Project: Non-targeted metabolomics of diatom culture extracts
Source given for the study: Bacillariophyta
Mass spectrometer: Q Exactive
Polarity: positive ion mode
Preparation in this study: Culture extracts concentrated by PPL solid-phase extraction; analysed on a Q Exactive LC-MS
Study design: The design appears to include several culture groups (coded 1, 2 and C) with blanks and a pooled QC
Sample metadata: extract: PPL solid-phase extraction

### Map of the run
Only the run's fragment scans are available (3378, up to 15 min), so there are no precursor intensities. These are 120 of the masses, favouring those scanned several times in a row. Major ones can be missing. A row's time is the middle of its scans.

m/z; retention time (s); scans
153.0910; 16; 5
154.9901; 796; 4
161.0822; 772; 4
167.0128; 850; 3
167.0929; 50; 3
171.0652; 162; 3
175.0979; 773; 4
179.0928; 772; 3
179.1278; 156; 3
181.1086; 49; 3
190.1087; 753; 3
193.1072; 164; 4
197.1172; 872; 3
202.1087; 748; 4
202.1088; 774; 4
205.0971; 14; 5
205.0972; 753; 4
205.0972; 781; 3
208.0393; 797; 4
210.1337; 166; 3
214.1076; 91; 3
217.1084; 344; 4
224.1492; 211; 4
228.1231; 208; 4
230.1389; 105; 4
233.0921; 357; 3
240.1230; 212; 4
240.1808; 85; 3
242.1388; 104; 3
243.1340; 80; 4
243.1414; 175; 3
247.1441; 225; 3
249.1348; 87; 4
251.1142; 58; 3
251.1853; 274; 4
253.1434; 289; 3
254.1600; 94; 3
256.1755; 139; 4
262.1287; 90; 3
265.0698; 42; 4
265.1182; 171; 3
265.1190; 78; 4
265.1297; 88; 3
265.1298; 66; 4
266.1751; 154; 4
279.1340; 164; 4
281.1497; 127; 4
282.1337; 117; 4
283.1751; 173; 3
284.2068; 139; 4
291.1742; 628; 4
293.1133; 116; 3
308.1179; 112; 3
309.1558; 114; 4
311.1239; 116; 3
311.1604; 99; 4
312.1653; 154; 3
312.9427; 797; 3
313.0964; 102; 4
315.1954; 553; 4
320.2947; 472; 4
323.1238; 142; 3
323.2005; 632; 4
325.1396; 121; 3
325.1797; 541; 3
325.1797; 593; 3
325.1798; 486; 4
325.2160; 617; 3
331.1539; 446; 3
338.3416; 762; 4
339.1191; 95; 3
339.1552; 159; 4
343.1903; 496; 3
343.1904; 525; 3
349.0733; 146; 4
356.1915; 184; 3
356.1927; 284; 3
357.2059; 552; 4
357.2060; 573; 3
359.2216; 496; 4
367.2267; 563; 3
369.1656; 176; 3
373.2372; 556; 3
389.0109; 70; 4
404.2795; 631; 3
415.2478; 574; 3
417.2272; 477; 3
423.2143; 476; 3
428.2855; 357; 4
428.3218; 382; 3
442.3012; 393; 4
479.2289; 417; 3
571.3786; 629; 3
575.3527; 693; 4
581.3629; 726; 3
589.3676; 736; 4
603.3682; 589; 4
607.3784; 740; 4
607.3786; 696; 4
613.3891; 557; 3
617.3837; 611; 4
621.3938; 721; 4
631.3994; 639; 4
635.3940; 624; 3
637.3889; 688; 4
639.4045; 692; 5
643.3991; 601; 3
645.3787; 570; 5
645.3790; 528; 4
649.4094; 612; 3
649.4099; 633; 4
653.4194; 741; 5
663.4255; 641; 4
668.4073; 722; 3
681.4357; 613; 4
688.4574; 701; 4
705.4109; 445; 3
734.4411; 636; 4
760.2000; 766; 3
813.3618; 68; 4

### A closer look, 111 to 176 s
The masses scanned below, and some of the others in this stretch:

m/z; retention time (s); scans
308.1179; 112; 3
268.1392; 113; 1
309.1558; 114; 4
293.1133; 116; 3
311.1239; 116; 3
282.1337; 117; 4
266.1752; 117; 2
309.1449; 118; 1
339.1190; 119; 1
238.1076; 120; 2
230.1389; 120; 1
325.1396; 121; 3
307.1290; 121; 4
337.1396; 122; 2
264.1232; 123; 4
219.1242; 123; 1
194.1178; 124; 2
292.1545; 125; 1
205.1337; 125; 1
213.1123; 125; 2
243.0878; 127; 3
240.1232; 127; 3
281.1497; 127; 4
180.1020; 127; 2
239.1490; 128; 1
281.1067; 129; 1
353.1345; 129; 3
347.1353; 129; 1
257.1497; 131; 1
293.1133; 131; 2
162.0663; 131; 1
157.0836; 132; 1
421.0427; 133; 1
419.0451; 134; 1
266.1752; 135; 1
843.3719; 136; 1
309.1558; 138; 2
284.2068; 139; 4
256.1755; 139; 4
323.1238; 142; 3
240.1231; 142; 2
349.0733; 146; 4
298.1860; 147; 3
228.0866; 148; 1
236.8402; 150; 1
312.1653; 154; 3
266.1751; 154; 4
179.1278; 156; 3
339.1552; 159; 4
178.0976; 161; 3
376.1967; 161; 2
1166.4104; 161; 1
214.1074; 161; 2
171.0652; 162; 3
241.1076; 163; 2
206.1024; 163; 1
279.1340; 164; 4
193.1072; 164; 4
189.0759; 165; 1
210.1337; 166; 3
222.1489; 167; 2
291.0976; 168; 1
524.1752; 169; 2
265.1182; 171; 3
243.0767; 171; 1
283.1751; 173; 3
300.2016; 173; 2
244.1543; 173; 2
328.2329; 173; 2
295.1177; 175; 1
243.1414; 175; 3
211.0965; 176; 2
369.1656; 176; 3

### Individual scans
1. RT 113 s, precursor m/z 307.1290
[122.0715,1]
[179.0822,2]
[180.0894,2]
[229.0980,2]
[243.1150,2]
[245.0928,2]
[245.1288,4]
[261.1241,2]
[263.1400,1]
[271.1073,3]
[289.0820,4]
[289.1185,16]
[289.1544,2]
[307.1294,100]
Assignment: Ion formula C15H19N2O5+; adduct and structure open. Confidence 1.00.
Peak assignments: m/z 179.0822 C9H11N2O2+; m/z 180.0894 C9H12N2O2+•; m/z 229.0980 C13H13N2O2+ loss of C2H6O3; m/z 245.0928 C13H13N2O3+ loss of C2H6O2; m/z 245.1288 C14H17N2O2+ loss of CH2O3; m/z 261.1241 C14H17N2O3+ loss of CH2O2; m/z 263.1400 C14H19N2O3+ loss of CO2; m/z 271.1073 C15H15N2O3+ loss of 2 H2O; m/z 289.1185 C15H17N2O4+ loss of H2O; m/z 307.1294 precursor

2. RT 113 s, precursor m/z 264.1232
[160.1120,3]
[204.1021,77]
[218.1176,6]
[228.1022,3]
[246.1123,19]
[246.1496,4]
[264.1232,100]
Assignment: Ion formula C14H18NO4+; adduct and structure open. Confidence 1.00.
Peak assignments: m/z 204.1021 C12H14NO2+ loss of C2H4O2; m/z 218.1176 C13H16NO2+ loss of CH2O2; m/z 246.1123 C14H16NO3+ loss of H2O; m/z 264.1232 precursor

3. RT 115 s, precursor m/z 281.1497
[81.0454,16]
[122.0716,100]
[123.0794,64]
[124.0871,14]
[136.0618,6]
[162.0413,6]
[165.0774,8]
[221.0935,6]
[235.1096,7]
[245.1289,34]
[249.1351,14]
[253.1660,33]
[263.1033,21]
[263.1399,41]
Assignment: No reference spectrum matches. No confident formula. Losses from the precursor: H2O to 263.1399, 2 H2O to 245.1289. Small ions: 136.0618 C5H6N5+, 124.0871 C6H10N3+, 122.0716 C6H8N3+.

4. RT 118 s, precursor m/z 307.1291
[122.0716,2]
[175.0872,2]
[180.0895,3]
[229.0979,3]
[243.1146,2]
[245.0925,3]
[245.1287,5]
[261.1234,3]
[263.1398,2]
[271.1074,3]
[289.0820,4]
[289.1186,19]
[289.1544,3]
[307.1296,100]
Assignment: Ion formula C15H19N2O5+; adduct and structure open. Confidence 1.00.
Peak assignments: m/z 175.0872 C10H11N2O+; m/z 180.0895 C9H12N2O2+•; m/z 229.0979 C13H13N2O2+ loss of C2H6O3; m/z 245.0925 C13H13N2O3+ loss of C2H6O2; m/z 245.1287 C14H17N2O2+ loss of CH2O3; m/z 261.1234 C14H17N2O3+ loss of CH2O2; m/z 263.1398 C14H19N2O3+ loss of CO2; m/z 271.1074 C15H15N2O3+ loss of 2 H2O; m/z 289.1186 C15H17N2O4+ loss of H2O; m/z 307.1296 precursor

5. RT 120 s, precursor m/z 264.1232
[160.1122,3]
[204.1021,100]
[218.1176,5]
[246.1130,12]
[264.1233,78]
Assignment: Ion formula C14H18NO4+; adduct and structure open. Confidence 1.00.
Peak assignments: m/z 204.1021 C12H14NO2+ loss of C2H4O2; m/z 218.1176 C13H16NO2+ loss of CH2O2; m/z 246.1130 C14H16NO3+ loss of H2O; m/z 264.1233 precursor

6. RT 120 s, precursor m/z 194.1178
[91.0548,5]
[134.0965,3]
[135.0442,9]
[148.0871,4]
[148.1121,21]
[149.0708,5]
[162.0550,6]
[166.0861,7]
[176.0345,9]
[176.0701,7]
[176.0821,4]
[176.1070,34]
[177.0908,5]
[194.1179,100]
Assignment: Ion formula C11H16NO2+; adduct and structure open. Confidence 0.99.
Peak assignments: m/z 91.0548 C7H7+; m/z 134.0965 C9H12N+ loss of C2H4O2; m/z 135.0442 C8H7O2+ loss of C3H9N; m/z 148.1121 C10H14N+ loss of CH2O2; m/z 166.0861 C9H12NO2+ loss of C2H4; m/z 176.1070 C11H14NO+ loss of H2O; m/z 177.0908 C11H13O2+ loss of NH3; m/z 194.1179 precursor

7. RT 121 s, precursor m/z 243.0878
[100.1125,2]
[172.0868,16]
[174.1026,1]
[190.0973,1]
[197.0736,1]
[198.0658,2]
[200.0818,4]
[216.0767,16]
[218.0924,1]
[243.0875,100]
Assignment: [M+H]+, C12H10N4O2, Cc1cc2nc3nc(O)nc(O)c3nc2cc1C, lumichrome [level 2]. Class: Organoheterocyclic compounds > Pteridines and derivatives.
Peak assignments: m/z 172.0868 C10H10N3+ loss of C2HNO2; m/z 198.0658 C11H8N3O+ loss of CH3NO; m/z 200.0818 C11H10N3O+ loss of HNCO; m/z 216.0767 C11H10N3O2+ loss of HCN; m/z 243.0875 precursor

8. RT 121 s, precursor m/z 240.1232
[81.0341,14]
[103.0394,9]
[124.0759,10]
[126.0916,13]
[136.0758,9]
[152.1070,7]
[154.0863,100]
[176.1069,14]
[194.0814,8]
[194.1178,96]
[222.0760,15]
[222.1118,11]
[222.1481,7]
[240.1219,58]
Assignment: Ion formula C12H18NO4+; adduct and structure open. Confidence 1.00.
Peak assignments: m/z 81.0341 C5H5O+; m/z 103.0394 C4H7O3+; m/z 124.0759 C7H10NO+; m/z 126.0916 C7H12NO+; m/z 136.0758 C8H10NO+; m/z 152.1070 C9H14NO+ loss of C3H4O3; m/z 154.0863 C8H12NO2+ loss of C4H6O2; m/z 176.1069 C11H14NO+ loss of CH2O2 + H2O; m/z 194.0814 C10H12NO3+ loss of C2H6O; m/z 194.1178 C11H16NO2+ loss of CH2O2; m/z 222.1118 C12H16NO3+ loss of H2O; m/z 240.1219 precursor

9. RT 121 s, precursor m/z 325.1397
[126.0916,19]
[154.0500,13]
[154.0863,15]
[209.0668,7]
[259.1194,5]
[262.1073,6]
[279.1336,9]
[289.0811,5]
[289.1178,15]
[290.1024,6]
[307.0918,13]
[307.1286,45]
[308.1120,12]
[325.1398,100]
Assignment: C15H21N2O6+; most likely C15H20N2O6 as [M+H]+. No structure assigned. Confidence 0.72.
Peak assignments: m/z 126.0916 C7H12NO+; m/z 154.0500 C7H8NO3+; m/z 154.0863 C8H12NO2+; m/z 262.1073 C14H16NO4+ loss of CH5NO2; m/z 279.1336 C14H19N2O4+ loss of CH2O2; m/z 289.1178 C15H17N2O4+ loss of 2 H2O; m/z 290.1024 C15H16NO5+ loss of H2O + NH3; m/z 307.1286 C15H19N2O5+ loss of H2O; m/z 325.1398 precursor

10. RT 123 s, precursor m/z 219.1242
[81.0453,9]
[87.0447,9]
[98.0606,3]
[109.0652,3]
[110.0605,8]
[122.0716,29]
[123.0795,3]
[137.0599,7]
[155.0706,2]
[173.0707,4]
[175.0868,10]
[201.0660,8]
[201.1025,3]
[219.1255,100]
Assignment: Best ion formula, uncertain: C11H15N4O+. The call may need more than this one scan. Confidence 0.84.
Peak assignments: m/z 81.0453 C4H5N2+; m/z 98.0606 C5H8NO+; m/z 109.0652 C7H9O+; m/z 110.0605 C6H8NO+; m/z 122.0716 C6H8N3+ loss of C5H7NO; m/z 173.0707 C10H9N2O+ loss of CH6N2; m/z 175.0868 C10H11N2O+ loss of CH4N2; m/z 219.1255 precursor

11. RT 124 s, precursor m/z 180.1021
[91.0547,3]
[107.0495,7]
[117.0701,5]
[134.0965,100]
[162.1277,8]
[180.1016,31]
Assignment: Tentatively N-Methylphenylalanine, CNC(Cc1ccccc1)C(=O)O (C10H13NO2, [M+H]+). Confidence 0.57. Class: Carboxylic acids and derivatives.
Structure candidates for C10H13NO2 [M+H]+, most likely first: 0.57 N-Methylphenylalanine, CNC(Cc1ccccc1)C(=O)O; 0.43 none of these
Peak assignments: m/z 107.0495 C7H7O+ loss of C3H7NO; m/z 117.0701 C9H9+ loss of CH5NO2; m/z 134.0965 C9H12N+ loss of CH2O2; m/z 180.1016 precursor

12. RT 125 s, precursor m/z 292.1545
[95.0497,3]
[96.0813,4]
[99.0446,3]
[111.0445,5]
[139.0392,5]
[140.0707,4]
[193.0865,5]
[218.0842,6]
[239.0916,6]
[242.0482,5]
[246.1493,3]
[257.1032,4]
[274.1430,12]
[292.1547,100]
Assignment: Ion formula C16H22NO4+; adduct and structure open. Confidence 0.95.
Peak assignments: m/z 95.0497 C6H7O+; m/z 96.0813 C6H10N+; m/z 99.0446 C5H7O2+; m/z 111.0445 C6H7O2+; m/z 139.0392 C7H7O3+; m/z 140.0707 C7H10NO2+; m/z 193.0865 C11H13O3+ loss of C5H9NO; m/z 246.1493 C15H20NO2+ loss of CH2O2; m/z 292.1547 precursor

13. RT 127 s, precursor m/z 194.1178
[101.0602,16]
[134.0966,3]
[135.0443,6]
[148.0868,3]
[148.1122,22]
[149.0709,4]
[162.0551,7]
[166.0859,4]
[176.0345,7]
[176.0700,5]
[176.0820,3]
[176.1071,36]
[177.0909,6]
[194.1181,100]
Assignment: C11H16NO2+; most likely C11H15NO2 as [M+H]+. No structure assigned. Confidence 0.90.
Peak assignments: m/z 101.0602 C5H9O2+ loss of C6H7N; m/z 134.0966 C9H12N+ loss of C2H4O2; m/z 135.0443 C8H7O2+ loss of C3H9N; m/z 148.1122 C10H14N+ loss of CH2O2; m/z 166.0859 C9H12NO2+ loss of C2H4; m/z 176.1071 C11H14NO+ loss of H2O; m/z 177.0909 C11H13O2+ loss of NH3; m/z 194.1181 precursor

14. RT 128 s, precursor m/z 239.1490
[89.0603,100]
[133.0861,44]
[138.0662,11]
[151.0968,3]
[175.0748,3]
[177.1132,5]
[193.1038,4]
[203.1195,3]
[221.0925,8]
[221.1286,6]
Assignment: Likely pentaethylene glycol, OCCOCCOCCOCCOCCO (C10H22O6, [M+H]+). Confidence 0.81. Class: Organooxygen compounds.
Structure candidates for C10H22O6 [M+H]+, most likely first: 0.81 pentaethylene glycol, OCCOCCOCCOCCOCCO; 0.19 none of these
Peak assignments: m/z 89.0603 C4H9O2+ (piece *CCOCCO); m/z 177.1132 C8H17O4+ (piece *CCOCCOCCOCCO)

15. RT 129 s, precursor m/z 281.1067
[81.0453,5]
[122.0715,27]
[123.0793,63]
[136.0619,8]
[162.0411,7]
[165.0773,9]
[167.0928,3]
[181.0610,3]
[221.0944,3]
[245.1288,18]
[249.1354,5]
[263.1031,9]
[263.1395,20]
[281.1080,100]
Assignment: Best ion formula, uncertain: C12H17N4O2S+. Confidence 0.72.
Structure candidates, most likely first: 0.37 Cc1ncc(Cn2c(C)c(CCO)sc2=O)c(N)n1 as [M+H]+; 0.09 Cc1ncc(C[n+]2csc(C(O)CO)c2C)c(N)n1 as [M]+; 0.54 none of these
Peak assignments: m/z 81.0453 C4H5N2+; m/z 122.0715 C6H8N3+; m/z 165.0773 C7H9N4O+; m/z 167.0928 C7H11N4O+; m/z 249.1354 C12H17N4O2+ loss of S; m/z 281.1080 precursor

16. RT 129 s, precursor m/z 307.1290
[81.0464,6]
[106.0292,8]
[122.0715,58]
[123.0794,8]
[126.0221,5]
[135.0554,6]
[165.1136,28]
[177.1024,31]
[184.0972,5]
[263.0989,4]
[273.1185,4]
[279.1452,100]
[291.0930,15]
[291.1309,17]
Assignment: Ion formula C15H19N2O5+; adduct and structure open. This scan alone may not settle the call. Much of the strong signal is not assigned to this ion.

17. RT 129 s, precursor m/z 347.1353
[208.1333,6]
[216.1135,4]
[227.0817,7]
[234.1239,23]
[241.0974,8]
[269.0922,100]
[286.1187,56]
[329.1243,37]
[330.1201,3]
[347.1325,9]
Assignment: C16H19N4O5+; most likely C16H18N4O5 as [M+H]+. No structure assigned. Confidence 0.74.
Peak assignments: m/z 227.0817 C13H11N2O2+; m/z 234.1239 C12H16N3O2+; m/z 241.0974 C14H13N2O2+; m/z 269.0922 C15H13N2O3+ loss of CH6N2O2; m/z 286.1187 C15H16N3O3+ loss of CH3NO2; m/z 329.1243 C16H17N4O4+ loss of H2O; m/z 347.1325 precursor

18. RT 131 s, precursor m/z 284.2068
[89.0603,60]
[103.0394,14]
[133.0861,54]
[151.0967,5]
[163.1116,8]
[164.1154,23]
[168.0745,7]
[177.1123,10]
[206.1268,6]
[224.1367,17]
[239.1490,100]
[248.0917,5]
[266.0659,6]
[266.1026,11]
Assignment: C12H30NO6+; most likely C12H26O6 as [M+NH4]+. No structure assigned. Confidence 0.86. Class: Organooxygen compounds. This scan alone may not settle the call.
Structure candidates for C12H26O6 [M+NH4]+, most likely first: 0.49 3,6,9,12,15-Pentaoxaheptadecan-1-ol, CCOCCOCCOCCOCCOCCO; 0.51 none of these
Peak assignments: m/z 89.0603 C4H9O2+; m/z 103.0394 C4H7O3+; m/z 151.0967 C6H15O4+; m/z 239.1490 C10H23O6+ loss of C2H7N

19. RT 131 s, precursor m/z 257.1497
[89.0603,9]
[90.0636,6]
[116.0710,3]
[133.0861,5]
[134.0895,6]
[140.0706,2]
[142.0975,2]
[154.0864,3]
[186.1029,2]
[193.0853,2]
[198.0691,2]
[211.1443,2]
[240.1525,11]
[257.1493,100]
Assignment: Ion formula C12H21N2O4+; adduct and structure open. Another ion of the same compound would help confirm this. Confidence 0.95.
Peak assignments: m/z 89.0603 C4H9O2+; m/z 116.0710 C5H10NO2+; m/z 140.0706 C7H10NO2+; m/z 154.0864 C8H12NO2+; m/z 193.0853 C11H13O3+; m/z 211.1443 C11H19N2O2+ loss of CH2O2; m/z 257.1493 precursor

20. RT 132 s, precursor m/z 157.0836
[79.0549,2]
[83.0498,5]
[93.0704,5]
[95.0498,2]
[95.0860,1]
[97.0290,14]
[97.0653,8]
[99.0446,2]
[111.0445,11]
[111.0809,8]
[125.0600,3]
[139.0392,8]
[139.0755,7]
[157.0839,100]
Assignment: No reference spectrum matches. No confident formula. Small ions: 111.0445 C6H7O2+, 99.0446 C5H7O2+, 97.0290 C5H5O2+.

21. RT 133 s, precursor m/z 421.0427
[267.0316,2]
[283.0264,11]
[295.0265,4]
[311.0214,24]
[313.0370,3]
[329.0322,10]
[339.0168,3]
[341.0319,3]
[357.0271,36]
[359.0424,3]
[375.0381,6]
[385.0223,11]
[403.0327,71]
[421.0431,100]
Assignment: Probably not a sample metabolite as such: iron adduct ion, FeC14H21O11+. Confidence 0.66.

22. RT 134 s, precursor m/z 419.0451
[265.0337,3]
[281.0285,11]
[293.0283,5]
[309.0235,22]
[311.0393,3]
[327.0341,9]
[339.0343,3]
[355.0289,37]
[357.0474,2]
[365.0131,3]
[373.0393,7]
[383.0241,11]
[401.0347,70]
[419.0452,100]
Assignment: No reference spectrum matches. Tentative formulas, best first: C19H17O7P2+ 0.53; C15H20BrN2O7+ 0.46. Under C19H17O7P2+: assigned product ions: 401.0347 C19H15O6P2+, 383.0241 C19H13O5P2+, 373.0393 C18H15O5P2+, 355.0289 C18H13O4P2+, 327.0341 C17H13O3P2+. Losses from the precursor: H2O to 401.0347, 2 H2O to 383.0241, CH2O2 to 373.0393, CH2O2 + H2O to 355.0289.

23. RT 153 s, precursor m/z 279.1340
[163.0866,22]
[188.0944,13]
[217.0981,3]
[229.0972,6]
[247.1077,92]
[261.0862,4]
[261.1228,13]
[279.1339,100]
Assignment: C14H19N2O4+; most likely C14H18N2O4 as [M+H]+. No structure assigned. Confidence 0.72.
Peak assignments: m/z 163.0866 C9H11N2O+; m/z 188.0944 C11H12N2O+•; m/z 229.0972 C13H13N2O2+; m/z 247.1077 C13H15N2O3+ loss of CH4O; m/z 261.1228 C14H17N2O3+ loss of H2O; m/z 279.1339 precursor

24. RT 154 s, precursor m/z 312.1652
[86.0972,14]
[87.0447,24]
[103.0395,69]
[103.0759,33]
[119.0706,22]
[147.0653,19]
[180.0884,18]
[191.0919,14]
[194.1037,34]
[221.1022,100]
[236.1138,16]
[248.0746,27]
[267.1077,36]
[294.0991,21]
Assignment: C12H26NO8+; most likely C12H22O8 as [M+NH4]+. No structure assigned. Confidence 0.74.
Structure candidates for C12H22O8 [M+NH4]+, most likely first: 0.17 CCOC(=O)COCCOCCOCCOCC(=O)O; 0.83 none of these
Peak assignments: m/z 87.0447 C4H7O2+; m/z 103.0395 C4H7O3+; m/z 103.0759 C5H11O2+; m/z 119.0706 C5H11O3+; m/z 147.0653 C6H11O4+; m/z 191.0919 C8H15O5+; m/z 221.1022 C9H17O6+ loss of C3H9NO2; m/z 236.1138 C9H18NO6+ loss of C3H8O2; m/z 267.1077 C10H19O8+ loss of C2H7N

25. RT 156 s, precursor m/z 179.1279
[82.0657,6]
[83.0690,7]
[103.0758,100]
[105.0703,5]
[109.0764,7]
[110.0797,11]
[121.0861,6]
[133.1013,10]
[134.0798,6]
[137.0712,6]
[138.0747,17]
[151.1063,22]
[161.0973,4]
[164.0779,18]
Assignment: C8H19O4+; most likely C8H18O4 as [M+H]+. No structure assigned. Confidence 0.83.
Peak assignments: m/z 103.0758 C5H11O2+ loss of C3H8O2

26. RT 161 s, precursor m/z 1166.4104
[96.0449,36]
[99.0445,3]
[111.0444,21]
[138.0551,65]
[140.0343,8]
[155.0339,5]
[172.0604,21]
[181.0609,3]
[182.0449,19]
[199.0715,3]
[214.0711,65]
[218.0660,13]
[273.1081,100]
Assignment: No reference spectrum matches. No confident formula. Small ions: 172.0604 C7H10NO4+, 140.0343 C6H6NO3+, 138.0551 C7H8NO2+, 111.0444 C6H7O2+, 96.0449 C5H6NO+.

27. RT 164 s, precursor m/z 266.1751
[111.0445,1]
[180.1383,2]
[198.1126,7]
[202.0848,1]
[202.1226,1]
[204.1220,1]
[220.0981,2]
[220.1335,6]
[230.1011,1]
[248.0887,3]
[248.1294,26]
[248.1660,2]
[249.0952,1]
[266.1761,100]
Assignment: Best ion formula, uncertain: C15H24NO3+. This scan alone may not settle the call.

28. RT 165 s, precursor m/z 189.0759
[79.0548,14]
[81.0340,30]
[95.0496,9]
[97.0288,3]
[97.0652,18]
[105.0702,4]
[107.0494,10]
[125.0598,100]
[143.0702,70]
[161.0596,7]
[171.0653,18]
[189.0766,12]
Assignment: Ion formula C8H13O5+; adduct and structure open. Confidence 1.00.
Peak assignments: m/z 79.0548 C6H7+; m/z 81.0340 C5H5O+; m/z 95.0496 C6H7O+ loss of C2H6O4; m/z 97.0652 C6H9O+ loss of C2H4O4; m/z 107.0494 C7H7O+; m/z 125.0598 C7H9O2+ loss of CH2O2 + H2O; m/z 143.0702 C7H11O3+ loss of CH2O2; m/z 171.0653 C8H11O4+ loss of H2O; m/z 189.0766 precursor

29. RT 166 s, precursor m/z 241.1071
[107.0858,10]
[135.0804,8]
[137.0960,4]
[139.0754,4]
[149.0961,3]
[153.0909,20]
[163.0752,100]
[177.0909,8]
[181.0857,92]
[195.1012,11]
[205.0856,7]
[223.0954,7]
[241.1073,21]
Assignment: C12H17O5+; most likely C12H16O5 as [M+H]+. No structure assigned. Confidence 0.88.
Peak assignments: m/z 107.0858 C8H11+; m/z 137.0960 C9H13O+; m/z 153.0909 C9H13O2+ loss of C3H4O3; m/z 163.0752 C10H11O2+ loss of C2H6O3; m/z 177.0909 C11H13O2+ loss of CH2O2 + H2O; m/z 181.0857 C10H13O3+ loss of C2H4O2; m/z 195.1012 C11H15O3+ loss of CH2O2; m/z 205.0856 C12H13O3+ loss of 2 H2O; m/z 241.1073 precursor

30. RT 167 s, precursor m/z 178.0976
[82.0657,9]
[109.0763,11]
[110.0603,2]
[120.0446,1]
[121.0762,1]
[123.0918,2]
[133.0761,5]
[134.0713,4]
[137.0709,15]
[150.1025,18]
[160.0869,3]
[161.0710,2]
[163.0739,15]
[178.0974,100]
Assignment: Ion formula C9H12N3O+; adduct and structure open. Confidence 1.00.
Peak assignments: m/z 82.0657 C5H8N+ loss of C4H4N2O; m/z 109.0763 C6H9N2+ loss of C3H3NO; m/z 110.0603 C6H8NO+ loss of C3H4N2; m/z 120.0446 C7H6NO+ loss of C2H6N2; m/z 121.0762 C7H9N2+ loss of C2H3NO; m/z 133.0761 C8H9N2+ loss of CH3NO; m/z 134.0713 C7H8N3+ loss of C2H4O; m/z 137.0709 C7H9N2O+ loss of C2H3N; m/z 150.1025 C8H12N3+ loss of CO; m/z 160.0869 C9H10N3+ loss of H2O; m/z 161.0710 C9H9N2O+ loss of NH3; m/z 163.0739 C8H9N3O+•; m/z 178.0974 precursor

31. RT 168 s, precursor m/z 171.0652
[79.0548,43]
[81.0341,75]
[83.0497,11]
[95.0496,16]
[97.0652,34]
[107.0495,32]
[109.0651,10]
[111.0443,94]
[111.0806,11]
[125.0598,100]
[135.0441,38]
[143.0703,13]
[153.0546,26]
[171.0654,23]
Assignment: Ion formula C8H11O4+; adduct and structure open. Confidence 1.00.
Peak assignments: m/z 79.0548 C6H7+ loss of C2H4O4; m/z 81.0341 C5H5O+ loss of C3H6O3; m/z 83.0497 C5H7O+ loss of C3H4O3; m/z 95.0496 C6H7O+ loss of C2H4O3; m/z 97.0652 C6H9O+ loss of C2H2O3; m/z 107.0495 C7H7O+ loss of CH2O2 + H2O; m/z 109.0651 C7H9O+ loss of CH2O3; m/z 111.0443 C6H7O2+ loss of C2H4O2; m/z 125.0598 C7H9O2+ loss of CH2O2; m/z 135.0441 C8H7O2+ loss of 2 H2O; m/z 143.0703 C7H11O3+ loss of CO; m/z 153.0546 C8H9O3+ loss of H2O; m/z 171.0654 precursor

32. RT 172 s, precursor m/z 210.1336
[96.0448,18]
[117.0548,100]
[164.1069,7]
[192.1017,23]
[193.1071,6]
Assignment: C8H20NO5+; most likely C8H16O5 as [M+NH4]+. No structure assigned. Confidence 0.98.
Peak assignments: m/z 117.0548 C5H9O3+

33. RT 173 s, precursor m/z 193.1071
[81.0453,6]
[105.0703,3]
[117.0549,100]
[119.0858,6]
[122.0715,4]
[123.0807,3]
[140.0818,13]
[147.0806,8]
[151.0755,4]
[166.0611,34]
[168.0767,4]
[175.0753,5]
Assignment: Elutes with scan 32, and the two masses fit one molecule, C8H16O5, as [M+NH4]+ there and [M+H]+ here. So this ion is probably C8H17O5+.
Peak assignments: m/z 117.0549 C5H9O3+ loss of C3H8O2

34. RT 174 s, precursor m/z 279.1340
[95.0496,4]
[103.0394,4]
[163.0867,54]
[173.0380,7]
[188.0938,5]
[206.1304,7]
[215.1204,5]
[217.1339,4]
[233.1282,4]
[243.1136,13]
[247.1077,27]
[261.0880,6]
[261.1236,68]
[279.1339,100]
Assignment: Best ion formula, uncertain: C14H19N2O4+. Confidence 0.88.
Peak assignments: m/z 95.0496 C6H7O+; m/z 103.0394 C4H7O3+; m/z 163.0867 C9H11N2O+; m/z 206.1304 C13H18O2+•; m/z 217.1339 C13H17N2O+ loss of CH2O3; m/z 233.1282 C13H17N2O2+ loss of CH2O2; m/z 243.1136 C14H15N2O2+ loss of 2 H2O; m/z 247.1077 C13H15N2O3+ loss of CH4O; m/z 261.1236 C14H17N2O3+ loss of H2O; m/z 279.1339 precursor

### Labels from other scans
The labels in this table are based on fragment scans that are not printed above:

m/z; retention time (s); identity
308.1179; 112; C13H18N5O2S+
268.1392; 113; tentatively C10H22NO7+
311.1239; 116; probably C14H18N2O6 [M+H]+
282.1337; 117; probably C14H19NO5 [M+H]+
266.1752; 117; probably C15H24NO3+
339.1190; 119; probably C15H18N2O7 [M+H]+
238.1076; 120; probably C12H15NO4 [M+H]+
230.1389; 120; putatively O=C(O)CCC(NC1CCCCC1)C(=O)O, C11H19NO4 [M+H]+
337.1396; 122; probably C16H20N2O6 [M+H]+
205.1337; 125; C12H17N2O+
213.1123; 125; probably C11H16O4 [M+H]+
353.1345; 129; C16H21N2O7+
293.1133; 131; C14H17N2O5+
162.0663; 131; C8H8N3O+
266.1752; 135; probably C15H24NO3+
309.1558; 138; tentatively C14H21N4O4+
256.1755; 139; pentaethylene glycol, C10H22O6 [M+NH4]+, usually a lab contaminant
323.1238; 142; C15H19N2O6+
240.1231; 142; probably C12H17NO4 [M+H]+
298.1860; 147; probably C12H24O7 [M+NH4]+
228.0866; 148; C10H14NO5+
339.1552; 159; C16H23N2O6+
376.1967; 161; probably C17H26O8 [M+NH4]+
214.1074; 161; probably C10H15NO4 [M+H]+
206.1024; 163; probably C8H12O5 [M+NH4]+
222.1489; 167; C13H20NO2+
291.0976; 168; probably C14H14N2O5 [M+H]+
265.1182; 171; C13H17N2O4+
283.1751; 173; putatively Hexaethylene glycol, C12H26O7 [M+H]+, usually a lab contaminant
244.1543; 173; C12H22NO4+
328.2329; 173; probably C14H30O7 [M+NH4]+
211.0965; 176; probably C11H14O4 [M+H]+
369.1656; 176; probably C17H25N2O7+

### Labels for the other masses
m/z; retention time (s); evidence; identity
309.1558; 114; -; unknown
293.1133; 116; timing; probably [M+H-H2O]+ of the molecule that gives 311.1239 (C14H18N2O6)
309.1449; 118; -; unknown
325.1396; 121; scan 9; probably C15H20N2O6 [M+H]+
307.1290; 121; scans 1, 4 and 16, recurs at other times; C15H19N2O5+ (perhaps background, or a peak's tail)
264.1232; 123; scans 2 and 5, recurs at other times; C14H18NO4+ (perhaps background, or a peak's tail)
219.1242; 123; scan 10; tentatively C11H15N4O+
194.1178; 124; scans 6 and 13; probably C11H15NO2 [M+H]+
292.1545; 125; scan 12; C16H22NO4+
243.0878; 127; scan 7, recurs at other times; putatively lumichrome, C12H10N4O2 [M+H]+ (perhaps background, or a peak's tail)
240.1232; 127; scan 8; C12H18NO4+
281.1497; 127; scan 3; unknown
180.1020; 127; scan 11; tentatively N-Methylphenylalanine, C10H13NO2 [M+H]+
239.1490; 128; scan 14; likely pentaethylene glycol, C10H22O6 [M+H]+, usually a lab contaminant
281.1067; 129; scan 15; tentatively C12H17N4O2S+
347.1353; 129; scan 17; probably C16H18N4O5 [M+H]+
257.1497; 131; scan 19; probably C12H21N2O4+
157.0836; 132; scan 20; unknown
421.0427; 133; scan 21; probably an iron adduct ion
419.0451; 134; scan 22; unknown
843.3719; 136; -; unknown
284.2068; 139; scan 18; probably C12H26O6 [M+NH4]+
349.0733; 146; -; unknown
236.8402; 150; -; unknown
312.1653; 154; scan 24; probably C12H22O8 [M+NH4]+
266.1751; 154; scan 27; tentatively C15H24NO3+
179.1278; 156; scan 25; probably C8H18O4 [M+H]+
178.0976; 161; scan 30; C9H12N3O+
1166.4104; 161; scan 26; unknown
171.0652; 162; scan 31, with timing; probably [M+H-H2O]+ of the molecule that gives 206.1024 (C8H12O5)
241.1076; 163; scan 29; probably C12H16O5 [M+H]+
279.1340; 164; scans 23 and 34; probably C14H18N2O4 [M+H]+
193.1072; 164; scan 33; probably C8H16O5 [M+H]+
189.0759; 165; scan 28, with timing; probably [M+H]+ of the molecule that gives 206.1024 (C8H12O5)
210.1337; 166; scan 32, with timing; probably [M+NH4]+ of the molecule that gives 193.1072 (C8H16O5)
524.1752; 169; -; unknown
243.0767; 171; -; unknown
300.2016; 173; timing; probably [M+NH4]+ of the molecule that gives 283.1751 (putatively Hexaethylene glycol), usually a lab contaminant
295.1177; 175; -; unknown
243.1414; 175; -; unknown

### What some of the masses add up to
- At 116 s, 2 masses probably come from one molecule, C14H18N2O6: 311.1239 [M+H]+ and 293.1133 [M+H-H2O]+.
- At 163 s, 3 masses probably come from one molecule, C8H12O5: 206.1024 [M+NH4]+, 189.0759 [M+H]+ and 171.0652 [M+H-H2O]+.
- At 164 s, 2 masses probably come from one molecule, C8H16O5: 193.1072 [M+H]+ and 210.1337 [M+NH4]+.
- At 173 s, 2 masses probably come from one molecule, putatively Hexaethylene glycol (C12H26O7), usually a lab contaminant: 283.1751 [M+H]+ and 300.2016 [M+NH4]+.